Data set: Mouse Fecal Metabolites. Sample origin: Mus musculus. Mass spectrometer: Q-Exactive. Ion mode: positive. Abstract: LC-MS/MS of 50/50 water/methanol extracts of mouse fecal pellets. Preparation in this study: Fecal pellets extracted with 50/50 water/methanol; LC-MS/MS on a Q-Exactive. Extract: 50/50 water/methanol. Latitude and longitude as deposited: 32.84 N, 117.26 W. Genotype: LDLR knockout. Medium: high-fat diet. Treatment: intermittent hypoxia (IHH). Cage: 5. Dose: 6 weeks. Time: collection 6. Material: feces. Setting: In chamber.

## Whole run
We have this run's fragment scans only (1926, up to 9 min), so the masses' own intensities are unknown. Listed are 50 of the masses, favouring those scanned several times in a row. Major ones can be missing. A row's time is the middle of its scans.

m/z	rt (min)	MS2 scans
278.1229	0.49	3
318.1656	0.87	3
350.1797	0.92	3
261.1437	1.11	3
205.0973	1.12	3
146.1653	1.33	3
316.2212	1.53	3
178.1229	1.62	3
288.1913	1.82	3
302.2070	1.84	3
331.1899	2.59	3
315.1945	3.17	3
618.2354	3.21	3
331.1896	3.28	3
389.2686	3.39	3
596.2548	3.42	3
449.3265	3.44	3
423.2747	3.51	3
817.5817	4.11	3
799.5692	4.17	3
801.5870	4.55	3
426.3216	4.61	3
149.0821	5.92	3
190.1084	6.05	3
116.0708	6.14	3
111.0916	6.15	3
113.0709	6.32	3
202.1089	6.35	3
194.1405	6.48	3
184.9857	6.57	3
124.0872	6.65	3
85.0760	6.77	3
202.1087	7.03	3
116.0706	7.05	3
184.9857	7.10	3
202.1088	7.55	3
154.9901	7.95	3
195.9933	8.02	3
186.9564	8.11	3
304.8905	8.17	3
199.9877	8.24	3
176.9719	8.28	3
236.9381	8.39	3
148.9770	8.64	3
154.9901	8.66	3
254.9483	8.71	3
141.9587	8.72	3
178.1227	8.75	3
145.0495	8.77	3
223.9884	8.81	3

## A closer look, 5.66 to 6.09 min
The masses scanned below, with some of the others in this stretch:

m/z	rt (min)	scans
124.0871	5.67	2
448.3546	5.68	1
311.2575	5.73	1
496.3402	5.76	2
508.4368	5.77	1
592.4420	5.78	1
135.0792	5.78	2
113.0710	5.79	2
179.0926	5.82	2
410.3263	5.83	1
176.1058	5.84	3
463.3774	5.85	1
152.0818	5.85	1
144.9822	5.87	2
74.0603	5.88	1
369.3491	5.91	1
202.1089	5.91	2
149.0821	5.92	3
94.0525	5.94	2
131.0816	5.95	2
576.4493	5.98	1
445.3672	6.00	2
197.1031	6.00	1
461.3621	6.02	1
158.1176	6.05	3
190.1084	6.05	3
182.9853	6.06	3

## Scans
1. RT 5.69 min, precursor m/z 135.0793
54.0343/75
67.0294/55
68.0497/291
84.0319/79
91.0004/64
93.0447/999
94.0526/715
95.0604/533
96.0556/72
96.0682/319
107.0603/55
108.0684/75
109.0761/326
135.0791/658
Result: Ion formula probably C9H11O+. A better scan would help confirm this. Some main peaks are unassigned, so the spectrum may be mixed.

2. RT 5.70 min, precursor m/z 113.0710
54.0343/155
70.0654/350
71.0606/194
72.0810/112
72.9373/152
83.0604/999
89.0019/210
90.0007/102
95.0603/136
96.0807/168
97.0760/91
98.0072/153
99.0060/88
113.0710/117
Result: C5H9N2O+; most likely C5H8N2O as [M+H]+. No structure assigned.
Fragment ions:
54.0343: C3H4N+ loss of C2H5NO
70.0654: C4H8N+ loss of HNCO
71.0606: C3H7N2+ loss of C2H2O
83.0604: C4H7N2+ loss of CH2O
95.0603: C5H7N2+ loss of H2O
113.0710: C5H9N2O+ precursor

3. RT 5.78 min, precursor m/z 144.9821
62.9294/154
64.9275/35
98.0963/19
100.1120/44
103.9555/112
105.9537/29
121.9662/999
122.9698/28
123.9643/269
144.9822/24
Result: Reads as inorganic or metal-containing ion.

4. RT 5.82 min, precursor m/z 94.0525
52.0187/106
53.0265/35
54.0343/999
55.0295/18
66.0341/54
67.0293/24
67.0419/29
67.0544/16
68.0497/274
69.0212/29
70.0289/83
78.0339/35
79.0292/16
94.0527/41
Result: Small ions: 66.0341 C4H4N+, 54.0343 C3H4N+, 52.0187 C3H2N+.

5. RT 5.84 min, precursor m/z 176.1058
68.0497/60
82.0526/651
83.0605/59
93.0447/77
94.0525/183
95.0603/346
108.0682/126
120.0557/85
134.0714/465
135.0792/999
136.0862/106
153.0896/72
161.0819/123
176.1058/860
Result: Ion formula probably C11H14NO+. The call may need more than this one scan.

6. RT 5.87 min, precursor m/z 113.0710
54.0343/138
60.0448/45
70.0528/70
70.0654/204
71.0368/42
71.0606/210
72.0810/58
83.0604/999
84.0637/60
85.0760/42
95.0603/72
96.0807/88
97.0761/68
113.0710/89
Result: C5H9N2O+; most likely C5H8N2O as [M+H]+. No structure assigned.
Fragment ions:
54.0343: C3H4N+ loss of C2H5NO
60.0448: C2H6NO+ loss of C3H3N
70.0654: C4H8N+ loss of HNCO
71.0606: C3H7N2+ loss of C2H2O
83.0604: C4H7N2+ loss of CH2O
85.0760: C4H9N2+ loss of CO
95.0603: C5H7N2+ loss of H2O
113.0710: C5H9N2O+ precursor

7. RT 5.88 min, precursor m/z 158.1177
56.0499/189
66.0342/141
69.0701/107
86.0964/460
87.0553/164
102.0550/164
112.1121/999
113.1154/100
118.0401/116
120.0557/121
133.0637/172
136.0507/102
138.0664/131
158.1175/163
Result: C8H16NO2+; most likely C8H15NO2 as [M+H]+. No structure assigned.
Chance of each structure for C8H15NO2 [M+H]+:
2-methyl-4-(2-methylpropyl)-1,3-oxazolidin-5-one, CC(C)CC1NC(C)OC1=O (0.19)
other (0.81)
Fragment ions:
56.0499: C3H6N+
66.0342: C4H4N+
69.0701: C5H9+ loss of C3H7NO2
86.0964: C5H12N+ loss of C3H4O2
102.0550: C4H8NO2+ loss of C4H8
112.1121: C7H14N+ loss of CH2O2
158.1175: C8H16NO2+ precursor

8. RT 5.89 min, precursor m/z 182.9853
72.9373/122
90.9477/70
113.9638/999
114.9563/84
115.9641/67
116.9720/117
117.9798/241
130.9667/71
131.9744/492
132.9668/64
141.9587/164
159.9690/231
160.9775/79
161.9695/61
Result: Reads as inorganic or metal-containing ion.

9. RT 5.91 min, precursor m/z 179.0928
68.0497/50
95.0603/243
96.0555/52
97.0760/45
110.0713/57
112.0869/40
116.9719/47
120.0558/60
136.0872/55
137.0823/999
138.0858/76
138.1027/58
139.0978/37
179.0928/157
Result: C8H11N4O+; most likely C8H10N4O as [M+H]+. No structure assigned.
Fragment ions:
68.0497: C4H6N+
95.0603: C5H7N2+ loss of C3H4N2O
96.0555: C4H6N3+ loss of C4H5NO
97.0760: C5H9N2+ loss of C3H2N2O
110.0713: C5H8N3+ loss of C3H3NO
112.0869: C5H10N3+ loss of C3HNO
120.0558: C6H6N3+ loss of C2H5NO
136.0872: C7H10N3+ loss of HNCO
137.0823: C6H9N4+ loss of C2H2O
179.0928: C8H11N4O+ precursor

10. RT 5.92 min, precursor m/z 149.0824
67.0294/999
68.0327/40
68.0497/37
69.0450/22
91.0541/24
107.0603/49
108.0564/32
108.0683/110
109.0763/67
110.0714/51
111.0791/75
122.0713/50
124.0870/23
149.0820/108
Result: C7H9N4+; most likely C7H8N4 as [M+H]+. No structure assigned.
Chance of each structure for C7H8N4 [M+H]+:
(2,6-dimethylpyrimidin-4-yl)cyanamide, Cc1cc(NC#N)nc(C)n1 (0.22)
(4,6-Dimethylpyrimidin-2-yl)cyanamide, Cc1cc(C)nc(NC#N)n1 (0.14)
5,7-dimethyl-[1,2,4]triazolo[1,5-a]pyrimidine, Cc1cc(C)n2ncnc2n1 (0.10)
other (0.54)
Fragment ions:
67.0294: C3H3N2+ loss of C4H6N2
107.0603: C6H7N2+ loss of CH2N2
108.0683: C6H8N2+•
109.0763: C6H9N2+ loss of CN2
110.0714: C5H8N3+ loss of C2HN
122.0713: C6H8N3+ loss of HCN
149.0820: C7H9N4+ precursor

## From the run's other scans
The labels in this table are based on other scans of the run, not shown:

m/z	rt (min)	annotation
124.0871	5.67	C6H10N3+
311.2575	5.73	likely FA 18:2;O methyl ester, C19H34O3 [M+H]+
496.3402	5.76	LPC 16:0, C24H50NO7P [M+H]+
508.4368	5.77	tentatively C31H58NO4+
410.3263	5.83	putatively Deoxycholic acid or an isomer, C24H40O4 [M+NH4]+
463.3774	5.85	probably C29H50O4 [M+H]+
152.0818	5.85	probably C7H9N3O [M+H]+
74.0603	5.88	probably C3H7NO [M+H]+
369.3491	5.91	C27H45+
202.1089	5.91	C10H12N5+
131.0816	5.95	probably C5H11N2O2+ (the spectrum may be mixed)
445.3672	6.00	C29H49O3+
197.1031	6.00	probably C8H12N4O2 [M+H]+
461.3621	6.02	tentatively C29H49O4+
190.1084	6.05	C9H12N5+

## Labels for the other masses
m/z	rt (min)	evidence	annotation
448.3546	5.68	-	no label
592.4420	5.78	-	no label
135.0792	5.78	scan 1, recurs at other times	tentatively C9H11O+ (the spectrum may be mixed) (perhaps background, or a peak's tail)
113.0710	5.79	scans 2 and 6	probably C5H8N2O [M+H]+
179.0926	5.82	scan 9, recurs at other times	probably C8H10N4O [M+H]+ (perhaps background, or a peak's tail)
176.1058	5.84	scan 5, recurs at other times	tentatively C11H14NO+ (perhaps background, or a peak's tail)
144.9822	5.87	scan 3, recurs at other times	probably an inorganic or metal-containing ion (perhaps background, or a peak's tail)
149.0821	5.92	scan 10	probably C7H8N4 [M+H]+
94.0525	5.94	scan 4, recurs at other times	no label (perhaps background, or a peak's tail)
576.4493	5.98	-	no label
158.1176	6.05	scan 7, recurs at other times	probably C8H15NO2 [M+H]+ (perhaps background, or a peak's tail)
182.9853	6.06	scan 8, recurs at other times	probably an inorganic or metal-containing ion (perhaps background, or a peak's tail)